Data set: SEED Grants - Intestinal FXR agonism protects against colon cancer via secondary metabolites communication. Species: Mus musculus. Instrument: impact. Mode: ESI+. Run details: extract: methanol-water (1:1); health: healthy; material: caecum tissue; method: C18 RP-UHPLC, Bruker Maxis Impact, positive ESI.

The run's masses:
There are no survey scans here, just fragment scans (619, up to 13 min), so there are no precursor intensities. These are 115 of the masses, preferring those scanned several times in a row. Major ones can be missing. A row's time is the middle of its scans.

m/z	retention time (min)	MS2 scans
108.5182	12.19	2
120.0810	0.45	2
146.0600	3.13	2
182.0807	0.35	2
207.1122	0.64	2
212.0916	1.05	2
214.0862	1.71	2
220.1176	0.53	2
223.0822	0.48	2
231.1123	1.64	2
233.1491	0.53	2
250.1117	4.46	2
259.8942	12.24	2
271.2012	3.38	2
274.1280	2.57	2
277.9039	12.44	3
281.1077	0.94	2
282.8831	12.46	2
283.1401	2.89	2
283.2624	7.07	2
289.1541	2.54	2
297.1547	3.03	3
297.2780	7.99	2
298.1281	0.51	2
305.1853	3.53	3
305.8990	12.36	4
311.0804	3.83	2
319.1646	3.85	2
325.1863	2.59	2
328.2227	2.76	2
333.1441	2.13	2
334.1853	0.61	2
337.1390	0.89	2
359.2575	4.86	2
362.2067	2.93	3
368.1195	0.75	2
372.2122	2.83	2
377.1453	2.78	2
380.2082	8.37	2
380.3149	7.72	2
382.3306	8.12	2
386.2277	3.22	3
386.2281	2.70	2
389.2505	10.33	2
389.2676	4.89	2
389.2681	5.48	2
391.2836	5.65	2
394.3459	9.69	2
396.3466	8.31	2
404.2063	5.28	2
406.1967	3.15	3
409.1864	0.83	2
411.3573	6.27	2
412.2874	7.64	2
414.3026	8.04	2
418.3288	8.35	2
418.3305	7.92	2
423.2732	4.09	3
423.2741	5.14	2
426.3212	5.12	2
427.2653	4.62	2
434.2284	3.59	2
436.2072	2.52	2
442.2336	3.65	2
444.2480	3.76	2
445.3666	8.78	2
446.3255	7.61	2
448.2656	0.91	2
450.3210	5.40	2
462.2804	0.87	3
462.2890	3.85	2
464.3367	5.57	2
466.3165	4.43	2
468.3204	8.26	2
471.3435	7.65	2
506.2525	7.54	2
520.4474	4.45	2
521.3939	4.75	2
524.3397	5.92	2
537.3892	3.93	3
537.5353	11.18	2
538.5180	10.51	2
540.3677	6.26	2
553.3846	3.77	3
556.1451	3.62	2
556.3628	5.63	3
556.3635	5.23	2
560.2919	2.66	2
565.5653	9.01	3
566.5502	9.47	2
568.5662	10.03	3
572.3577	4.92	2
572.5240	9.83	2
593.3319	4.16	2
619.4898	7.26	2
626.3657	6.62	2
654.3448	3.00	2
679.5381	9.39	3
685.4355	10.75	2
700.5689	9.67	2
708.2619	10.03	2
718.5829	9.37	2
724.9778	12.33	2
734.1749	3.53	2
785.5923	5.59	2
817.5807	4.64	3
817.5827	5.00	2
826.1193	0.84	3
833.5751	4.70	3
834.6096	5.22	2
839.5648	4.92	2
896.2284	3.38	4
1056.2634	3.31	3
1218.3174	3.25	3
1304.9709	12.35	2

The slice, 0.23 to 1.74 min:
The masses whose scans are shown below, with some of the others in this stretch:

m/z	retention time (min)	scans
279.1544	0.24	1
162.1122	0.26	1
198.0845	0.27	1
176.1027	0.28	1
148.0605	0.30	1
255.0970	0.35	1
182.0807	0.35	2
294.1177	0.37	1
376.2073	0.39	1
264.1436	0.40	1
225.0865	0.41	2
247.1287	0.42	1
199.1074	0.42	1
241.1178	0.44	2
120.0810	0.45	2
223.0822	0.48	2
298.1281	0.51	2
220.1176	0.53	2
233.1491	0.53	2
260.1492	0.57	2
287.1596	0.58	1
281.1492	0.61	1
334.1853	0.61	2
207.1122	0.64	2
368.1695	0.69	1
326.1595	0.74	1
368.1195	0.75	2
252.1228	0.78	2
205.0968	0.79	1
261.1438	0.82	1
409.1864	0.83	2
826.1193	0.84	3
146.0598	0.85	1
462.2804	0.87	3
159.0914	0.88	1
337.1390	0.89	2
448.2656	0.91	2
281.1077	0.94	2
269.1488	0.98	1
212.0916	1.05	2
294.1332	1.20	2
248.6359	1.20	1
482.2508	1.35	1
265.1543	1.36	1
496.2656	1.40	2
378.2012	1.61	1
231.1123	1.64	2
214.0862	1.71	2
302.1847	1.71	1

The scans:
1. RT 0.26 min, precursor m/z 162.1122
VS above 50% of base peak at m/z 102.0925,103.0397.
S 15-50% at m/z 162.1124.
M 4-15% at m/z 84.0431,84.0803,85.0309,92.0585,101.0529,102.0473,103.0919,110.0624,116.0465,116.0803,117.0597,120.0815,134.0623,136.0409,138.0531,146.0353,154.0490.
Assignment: Composition C7H16NO3+; not identified further. This scan alone may not settle the call.

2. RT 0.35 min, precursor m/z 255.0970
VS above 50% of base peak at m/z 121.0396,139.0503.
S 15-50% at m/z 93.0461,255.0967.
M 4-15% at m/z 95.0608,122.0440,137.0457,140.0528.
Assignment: Composition C11H15N2O5+; not identified further. Estimated probability 0.99.
Peak formulas, by exact mass:
  255.0967 precursor
  139.0503 C6H7N2O2+ (C5H8O3 lost)
  121.0396 C6H5N2O+ (C5H10O4 lost)
  95.0608 C5H7N2+ (C6H8O5 lost)

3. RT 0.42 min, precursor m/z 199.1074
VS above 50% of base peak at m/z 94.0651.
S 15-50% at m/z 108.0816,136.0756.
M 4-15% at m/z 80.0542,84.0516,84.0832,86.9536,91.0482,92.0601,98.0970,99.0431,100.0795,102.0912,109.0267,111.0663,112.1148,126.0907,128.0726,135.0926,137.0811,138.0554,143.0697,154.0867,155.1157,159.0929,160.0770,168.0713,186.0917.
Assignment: Composition C9H15N2O3+; not identified further. Estimated probability 0.99.
Peak formulas, by exact mass:
  154.0867 C8H12NO2+ (CH3NO lost)
  143.0697 C7H11O3+ (C2H4N2 lost)
  138.0554 C7H8NO2+ (C2H7NO lost)
  136.0756 C8H10NO+ (CH5NO2 lost)
  126.0907 C7H12NO+ (C2H3NO2 lost)
  108.0816 C7H10N+ (C2H5NO3 lost)
  102.0912 C5H12NO+ (C4H3NO2 lost)
  99.0431 C5H7O2+ (C4H8N2O lost)
  98.0970 C6H12N+ (C3H3NO3 lost)
  94.0651 C6H8N+ (C3H7NO3 lost)

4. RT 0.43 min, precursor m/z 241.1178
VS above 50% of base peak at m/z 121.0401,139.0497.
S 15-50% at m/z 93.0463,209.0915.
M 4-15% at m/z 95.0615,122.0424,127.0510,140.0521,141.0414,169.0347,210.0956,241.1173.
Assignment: C11H17N2O4+; most likely C11H16N2O4 as [M+H]+. No structure assigned. Estimated probability 0.95.
Peak formulas, by exact mass:
  241.1173 precursor
  209.0915 C10H13N2O3+ (CH4O lost)
  139.0497 C6H7N2O2+ (C5H10O2 lost)
  127.0510 C5H7N2O2+ (C6H10O2 lost)
  121.0401 C6H5N2O+ (C5H12O3 lost)

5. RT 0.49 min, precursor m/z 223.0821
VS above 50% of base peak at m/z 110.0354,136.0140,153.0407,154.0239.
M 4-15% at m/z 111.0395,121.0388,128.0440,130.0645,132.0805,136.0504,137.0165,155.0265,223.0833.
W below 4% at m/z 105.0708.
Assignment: C9H11N4O3+; most likely C9H10N4O3 as [M+H]+. No structure assigned. Estimated probability 0.99.
Peak formulas, by exact mass:
  223.0833 precursor
  154.0239 C5H4N3O3+ (C4H7N lost)
  153.0407 C5H5N4O2+ (C4H6O lost)
  136.0504 C6H6N3O+ (C3H5NO2 lost)
  121.0388 C6H5N2O+ (C3H6N2O2 lost)
  110.0354 C4H4N3O+ (C5H7NO2 lost)

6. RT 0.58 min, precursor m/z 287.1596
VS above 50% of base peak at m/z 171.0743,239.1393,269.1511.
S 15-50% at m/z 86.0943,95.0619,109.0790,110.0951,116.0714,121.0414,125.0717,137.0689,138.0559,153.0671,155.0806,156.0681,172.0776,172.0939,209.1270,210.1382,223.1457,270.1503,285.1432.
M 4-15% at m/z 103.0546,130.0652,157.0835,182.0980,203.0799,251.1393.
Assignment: Ion formula probably C13H23N2O5+. This scan alone may not settle the call.

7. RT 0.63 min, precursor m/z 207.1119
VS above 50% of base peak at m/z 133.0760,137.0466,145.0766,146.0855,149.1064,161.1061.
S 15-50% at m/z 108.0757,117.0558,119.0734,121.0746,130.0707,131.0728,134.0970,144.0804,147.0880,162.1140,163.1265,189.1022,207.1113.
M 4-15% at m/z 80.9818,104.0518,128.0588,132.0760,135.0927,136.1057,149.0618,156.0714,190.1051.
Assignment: C11H15N2O2+; most likely C11H14N2O2 as [M+H]+. No structure assigned. Estimated probability 0.74.
Peak formulas, by exact mass:
  207.1113 precursor
  189.1022 C11H13N2O+ (H2O lost)
  162.1140 C10H14N2+•
  149.1064 C9H13N2+ (C2H2O2 lost)
  145.0766 C9H9N2+ (C2H6O2 lost)
  144.0804 C10H10N+ (CH5NO2 lost)
  137.0466 C7H7NO2+•
  134.0970 C9H12N+ (C2H3NO2 lost)
  133.0760 C8H9N2+ (C3H6O2 lost)
  131.0728 C9H9N+•
  119.0734 C8H9N+•

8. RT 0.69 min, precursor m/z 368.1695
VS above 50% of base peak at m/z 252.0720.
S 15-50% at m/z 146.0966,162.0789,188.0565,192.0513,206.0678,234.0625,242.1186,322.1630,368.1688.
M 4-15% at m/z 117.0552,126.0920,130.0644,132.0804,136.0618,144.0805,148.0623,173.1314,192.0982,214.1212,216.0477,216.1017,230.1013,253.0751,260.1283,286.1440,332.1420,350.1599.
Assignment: By mass alone: 146.0966 C10H12N+, 144.0805 C10H10N+, 136.0618 C5H6N5+, 132.0804 C9H10N+, 130.0644 C9H8N+, 117.0552 C5H9O3+.

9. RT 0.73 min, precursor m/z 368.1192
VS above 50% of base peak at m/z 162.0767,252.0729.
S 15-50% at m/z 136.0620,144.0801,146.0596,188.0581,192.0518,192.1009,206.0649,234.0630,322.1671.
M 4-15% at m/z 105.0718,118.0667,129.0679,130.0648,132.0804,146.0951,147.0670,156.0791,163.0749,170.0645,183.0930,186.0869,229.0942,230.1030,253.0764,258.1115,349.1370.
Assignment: C14H18N5O7+; most likely C14H17N5O7 as [M+H]+. No structure assigned. Estimated probability 0.98. Likely class: Purine nucleosides.
Ranked candidates for C14H17N5O7 [M+H]+:
  O=C(O)CC(Nc1ncnc2c1ncn2C1CC(O)C(CO)O1)C(=O)O (in silico) 23%
  other 77%
Peak formulas, by exact mass:
  252.0729 C9H10N5O4+ (C5H8O3 lost)
  234.0630 C11H10N2O4+•
  229.0942 C10H15NO5+•
  206.0649 C7H12NO6+ (C7H6N4O lost)
  192.1009 C11H14NO2+ (C3H4N4O5 lost)
  192.0518 C7H6N5O2+ (C7H12O5 lost)
  188.0581 C10H8N2O2+•
  186.0869 C7H12N3O3+ (C7H6N2O4 lost)
  163.0749 C10H11O2+
  147.0670 C7H7N4+
  146.0596 C9H8NO+
  144.0801 C10H10N+
  136.0620 C5H6N5+
  132.0804 C9H10N+
  130.0648 C9H8N+

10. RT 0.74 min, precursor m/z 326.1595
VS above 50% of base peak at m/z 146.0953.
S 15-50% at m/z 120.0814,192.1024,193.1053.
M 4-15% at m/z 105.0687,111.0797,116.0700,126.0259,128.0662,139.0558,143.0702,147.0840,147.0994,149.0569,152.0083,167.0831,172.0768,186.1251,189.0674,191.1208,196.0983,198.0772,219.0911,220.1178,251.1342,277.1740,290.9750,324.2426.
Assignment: Ion formula probably C16H24NO6+. This scan alone may not settle the call. Estimated probability 0.82.
Peak formulas, by exact mass:
  220.1178 C9H18NO5+ (C7H6O lost)
  192.1024 C11H14NO2+ (C5H10O4 lost)
  146.0953 C10H12N+ (C6H12O6 lost)
  143.0702 C7H11O3+ (C9H13NO3 lost)
  120.0814 C8H10N+
  116.0700 C5H10NO2+
  111.0797 C7H11O+

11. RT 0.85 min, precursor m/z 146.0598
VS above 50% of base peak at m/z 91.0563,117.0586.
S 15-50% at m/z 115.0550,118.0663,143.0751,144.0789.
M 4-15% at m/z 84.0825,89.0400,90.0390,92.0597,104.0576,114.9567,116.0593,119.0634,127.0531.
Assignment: Composition C9H8NO+; not identified further. This scan alone may not settle the call. Some main peaks are unassigned, so the spectrum may be mixed.

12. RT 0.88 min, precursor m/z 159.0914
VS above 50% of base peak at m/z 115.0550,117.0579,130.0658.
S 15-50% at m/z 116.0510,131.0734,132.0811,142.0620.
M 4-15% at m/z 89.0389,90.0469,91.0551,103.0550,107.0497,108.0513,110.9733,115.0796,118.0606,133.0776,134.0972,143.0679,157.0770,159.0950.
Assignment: C10H11N2+; most likely C10H10N2 as [M+H]+. No structure assigned. This scan alone may not settle the call. Estimated probability 0.88.
Ranked candidates for C10H10N2 [M+H]+:
  1,2,3,4-tetrahydropyrrolo[2,3-b]indole, c1ccc2c3c([nH]c2c1)NCC3 35%
  3-(aziridin-2-yl)-1H-indole, c1ccc2c(C3CN3)c[nH]c2c1 13%
  2-(1H-indol-3-yl)ethanimine, N=CCc1c[nH]c2ccccc12 7%
  other 45%
Peak formulas, by exact mass:
  132.0811 C9H10N+ (HCN lost)
  131.0734 C9H9N+•
  130.0658 C9H8N+ (CH3N lost)
  117.0579 C8H7N+•
  115.0550 C9H7+ (CH4N2 lost)
  103.0550 C8H7+ (C2H4N2 lost)
  91.0551 C7H7+ (C3H4N2 lost)
  89.0389 C7H5+ (C3H6N2 lost)

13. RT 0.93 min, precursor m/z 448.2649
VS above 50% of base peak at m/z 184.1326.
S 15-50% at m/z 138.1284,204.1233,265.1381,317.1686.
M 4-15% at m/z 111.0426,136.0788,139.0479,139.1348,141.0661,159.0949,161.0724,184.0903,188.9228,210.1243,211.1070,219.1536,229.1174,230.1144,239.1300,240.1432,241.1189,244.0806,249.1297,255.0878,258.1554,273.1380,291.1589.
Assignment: By mass alone: 141.0661 C6H9N2O2+.

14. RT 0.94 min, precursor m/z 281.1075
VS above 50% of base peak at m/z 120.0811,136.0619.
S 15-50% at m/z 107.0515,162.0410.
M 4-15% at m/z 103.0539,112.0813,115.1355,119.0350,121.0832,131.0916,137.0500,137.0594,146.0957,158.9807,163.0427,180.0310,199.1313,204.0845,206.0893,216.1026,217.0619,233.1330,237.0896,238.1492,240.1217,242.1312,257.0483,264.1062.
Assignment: By mass alone: 146.0957 C10H12N+, 120.0811 C8H10N+, 119.0350 C5H3N4+, 103.0539 C8H7+. Possible markers: 120.0811 (phenylalanine immonium).

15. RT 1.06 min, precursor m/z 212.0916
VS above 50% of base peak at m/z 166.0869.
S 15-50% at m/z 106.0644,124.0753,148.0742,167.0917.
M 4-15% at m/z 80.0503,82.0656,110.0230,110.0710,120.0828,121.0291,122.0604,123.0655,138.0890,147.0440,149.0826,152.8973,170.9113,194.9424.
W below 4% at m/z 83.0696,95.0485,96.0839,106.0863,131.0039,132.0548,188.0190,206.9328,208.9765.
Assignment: C10H14NO4+; most likely C10H13NO4 as [M+H]+. No structure assigned. Estimated probability 0.81.
Peak formulas, by exact mass:
  166.0869 C9H12NO2+ (CH2O2 lost)
  147.0440 C9H7O2+
  124.0753 C7H10NO+ (C3H4O3 lost)
  123.0655 C4H11O4+ (C6H3N lost)
  122.0604 C7H8NO+ (C3H6O3 lost)
  121.0291 C7H5O2+ (C3H9NO2 lost)
  110.0230 C5H4NO2+ (C5H10O2 lost)
  106.0644 C7H8N+ (C3H6O4 lost)
  82.0656 C5H8N+ (C5H6O4 lost)
  80.0503 C5H6N+ (C5H8O4 lost)

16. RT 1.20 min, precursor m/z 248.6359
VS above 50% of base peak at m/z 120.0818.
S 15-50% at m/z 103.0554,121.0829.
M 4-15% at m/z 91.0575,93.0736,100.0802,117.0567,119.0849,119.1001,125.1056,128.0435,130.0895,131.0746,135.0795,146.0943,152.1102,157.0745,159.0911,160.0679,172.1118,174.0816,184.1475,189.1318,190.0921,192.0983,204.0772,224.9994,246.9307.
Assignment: Unassigned.

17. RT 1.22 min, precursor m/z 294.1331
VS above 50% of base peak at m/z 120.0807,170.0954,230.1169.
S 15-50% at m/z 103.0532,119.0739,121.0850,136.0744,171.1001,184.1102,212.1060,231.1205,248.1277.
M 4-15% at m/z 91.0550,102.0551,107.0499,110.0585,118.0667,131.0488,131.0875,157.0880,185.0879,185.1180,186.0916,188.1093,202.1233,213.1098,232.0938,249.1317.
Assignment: Ion formula probably C15H20NO5+. This scan alone may not settle the call. Estimated probability 0.81.
Peak formulas, by exact mass:
  248.1277 C14H18NO3+ (CH2O2 lost)
  230.1169 C14H16NO2+ (CH2O2 + H2O lost)
  212.1060 C14H14NO+
  202.1233 C13H16NO+ (C2H4O4 lost)
  186.0916 C12H12NO+ (C3H8O4 lost)
  170.0954 C12H12N+ (C3H8O5 lost)
  131.0488 C9H7O+ (C6H13NO4 lost)
  120.0807 C8H10N+ (C7H10O5 lost)
  107.0499 C7H7O+ (C8H13NO4 lost)
  103.0532 C8H7+ (C7H13NO5 lost)
  102.0551 C4H8NO2+ (C11H12O3 lost)
  91.0550 C7H7+

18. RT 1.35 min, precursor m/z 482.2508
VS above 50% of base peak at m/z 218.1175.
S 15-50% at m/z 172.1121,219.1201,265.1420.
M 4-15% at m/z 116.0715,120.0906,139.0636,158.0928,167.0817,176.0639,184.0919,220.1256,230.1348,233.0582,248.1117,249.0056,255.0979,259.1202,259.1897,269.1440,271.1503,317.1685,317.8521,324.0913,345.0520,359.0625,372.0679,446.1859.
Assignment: By mass alone: 172.1121 C12H14N+, 167.0817 C8H11N2O2+.

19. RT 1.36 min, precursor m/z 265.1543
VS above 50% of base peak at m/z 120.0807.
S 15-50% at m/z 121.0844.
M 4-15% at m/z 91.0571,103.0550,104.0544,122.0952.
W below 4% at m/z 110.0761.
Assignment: C14H21N2O3+; most likely C14H20N2O3 as [M+H]+. No structure assigned. This scan alone may not settle the call. Estimated probability 0.76.
Peak formulas, by exact mass:
  120.0807 C8H10N+ (C6H11NO3 lost)
  103.0550 C8H7+ (C6H14N2O3 lost)

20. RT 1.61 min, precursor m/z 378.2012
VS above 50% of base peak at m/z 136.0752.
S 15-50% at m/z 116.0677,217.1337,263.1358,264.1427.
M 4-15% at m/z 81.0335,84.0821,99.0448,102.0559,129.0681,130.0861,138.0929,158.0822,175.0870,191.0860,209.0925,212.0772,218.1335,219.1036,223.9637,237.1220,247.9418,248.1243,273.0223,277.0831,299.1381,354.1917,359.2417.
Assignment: C19H28N3O5+; most likely C19H27N3O5 as [M+H]+. No structure assigned. This scan alone may not settle the call. Estimated probability 0.80.
Ranked candidates for C19H27N3O5 [M+H]+:
  Tyr-Val-Pro, CC(C)C(NC(=O)C(N)Cc1ccc(O)cc1)C(=O)N1CCCC1C(=O)O 19%
  Val-Tyr-Pro, CC(C)C(N)C(=O)NC(Cc1ccc(O)cc1)C(=O)N1CCCC1C(=O)O 10%
  other 71%
Peak formulas, by exact mass:
  299.1381 C17H19N2O3+
  248.1243 C9H18N3O5+ (C10H10 lost)
  217.1337 C13H17N2O+ (C6H11NO4 lost)
  209.0925 C10H13N2O3+ (C9H15NO2 lost)
  191.0860 C15H11+
  175.0870 C10H11N2O+
  136.0752 C8H10NO+
  130.0861 C6H12NO2+
  99.0448 C5H7O2+
  81.0335 C5H5O+

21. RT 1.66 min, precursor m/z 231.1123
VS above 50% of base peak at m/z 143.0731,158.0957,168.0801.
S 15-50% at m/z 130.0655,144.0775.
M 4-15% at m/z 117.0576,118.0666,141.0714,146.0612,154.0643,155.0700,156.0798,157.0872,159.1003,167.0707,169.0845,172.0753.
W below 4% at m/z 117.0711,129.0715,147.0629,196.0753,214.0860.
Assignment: Level 2: Tetrahydroharman-3-carboxylic acid | C13H14N2O2 | [M+H]+ | CC1NC(C(=O)O)Cc2c1[nH]c1ccccc21.
Peak formulas, by exact mass:
  214.0860 C13H12NO2+ (NH3 lost)
  196.0753 C13H10NO+ (H2O + NH3 lost)
  168.0801 C12H10N+ (CH5NO2 lost)
  158.0957 C11H12N+ (C2H3NO2 lost)
  156.0798 C11H10N+ (C2H5NO2 lost)
  154.0643 C11H8N+ (C2H7NO2 lost)
  143.0731 C10H9N+•
  130.0655 C9H8N+ indolylmethyl (quinolinium)

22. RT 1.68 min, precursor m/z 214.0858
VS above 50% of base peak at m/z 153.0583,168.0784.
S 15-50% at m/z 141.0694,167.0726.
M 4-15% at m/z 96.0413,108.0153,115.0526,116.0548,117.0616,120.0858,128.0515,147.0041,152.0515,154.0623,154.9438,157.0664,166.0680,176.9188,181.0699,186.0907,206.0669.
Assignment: Elutes with scan 21, and the two masses fit one molecule, C13H14N2O2, as [M+H]+ there and [M+H-NH3]+ here. So this ion is probably C13H12NO2+.

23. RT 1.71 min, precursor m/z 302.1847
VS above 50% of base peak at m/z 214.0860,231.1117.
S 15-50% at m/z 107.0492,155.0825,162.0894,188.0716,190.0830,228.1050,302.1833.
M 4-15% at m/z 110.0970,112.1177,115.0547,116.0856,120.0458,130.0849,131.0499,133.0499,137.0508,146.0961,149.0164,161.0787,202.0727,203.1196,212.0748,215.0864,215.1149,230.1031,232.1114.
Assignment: By mass alone: 146.0961 C10H12N+, 107.0492 C7H7O+.

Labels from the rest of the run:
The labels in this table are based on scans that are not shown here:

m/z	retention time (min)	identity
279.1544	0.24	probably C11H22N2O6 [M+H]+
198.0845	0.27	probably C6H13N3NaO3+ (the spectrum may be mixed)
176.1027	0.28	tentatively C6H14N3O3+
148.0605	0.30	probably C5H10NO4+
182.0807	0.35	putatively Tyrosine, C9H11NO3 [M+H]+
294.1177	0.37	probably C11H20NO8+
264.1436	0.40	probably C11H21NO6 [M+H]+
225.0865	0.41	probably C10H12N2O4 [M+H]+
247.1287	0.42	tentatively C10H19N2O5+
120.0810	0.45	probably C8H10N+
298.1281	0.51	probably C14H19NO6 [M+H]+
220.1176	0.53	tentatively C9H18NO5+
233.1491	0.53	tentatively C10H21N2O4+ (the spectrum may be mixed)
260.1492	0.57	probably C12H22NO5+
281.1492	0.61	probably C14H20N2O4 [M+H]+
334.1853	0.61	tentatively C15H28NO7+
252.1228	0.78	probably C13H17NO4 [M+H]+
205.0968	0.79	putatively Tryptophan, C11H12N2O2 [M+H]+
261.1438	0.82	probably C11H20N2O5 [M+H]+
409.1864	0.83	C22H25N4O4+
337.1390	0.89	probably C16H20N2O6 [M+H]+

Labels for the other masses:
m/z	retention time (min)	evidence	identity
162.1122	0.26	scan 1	probably C7H16NO3+
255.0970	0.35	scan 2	C11H15N2O5+
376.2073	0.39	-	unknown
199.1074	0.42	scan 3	C9H15N2O3+
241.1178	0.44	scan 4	probably C11H16N2O4 [M+H]+
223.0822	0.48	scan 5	probably C9H10N4O3 [M+H]+
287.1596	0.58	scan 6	tentatively C13H23N2O5+
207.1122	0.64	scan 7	probably C11H14N2O2 [M+H]+
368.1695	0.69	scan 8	unknown
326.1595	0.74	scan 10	tentatively C16H24NO6+
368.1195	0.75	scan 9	probably C14H17N5O7 [M+H]+
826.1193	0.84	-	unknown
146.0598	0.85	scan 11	probably C9H8NO+ (the spectrum may be mixed)
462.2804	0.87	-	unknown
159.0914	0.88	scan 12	probably C10H10N2 [M+H]+
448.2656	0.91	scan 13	unknown
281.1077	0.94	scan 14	unknown
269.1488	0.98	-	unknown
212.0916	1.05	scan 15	probably C10H13NO4 [M+H]+
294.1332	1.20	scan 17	tentatively C15H20NO5+
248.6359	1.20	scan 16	unknown
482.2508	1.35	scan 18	unknown
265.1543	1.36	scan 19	probably C14H20N2O3 [M+H]+
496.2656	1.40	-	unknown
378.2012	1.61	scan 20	probably C19H27N3O5 [M+H]+
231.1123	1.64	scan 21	putatively Tetrahydroharman-3-carboxylic acid, C13H14N2O2 [M+H]+
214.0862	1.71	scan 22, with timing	probably [M+H-NH3]+ of the molecule that gives 231.1123 (putatively Tetrahydroharman-3-carboxylic acid)
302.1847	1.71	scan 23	unknown

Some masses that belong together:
- At 1.64 min, 2 masses probably come from one molecule, putatively Tetrahydroharman-3-carboxylic acid (C13H14N2O2): 231.1123 [M+H]+ and 214.0862 [M+H-NH3]+.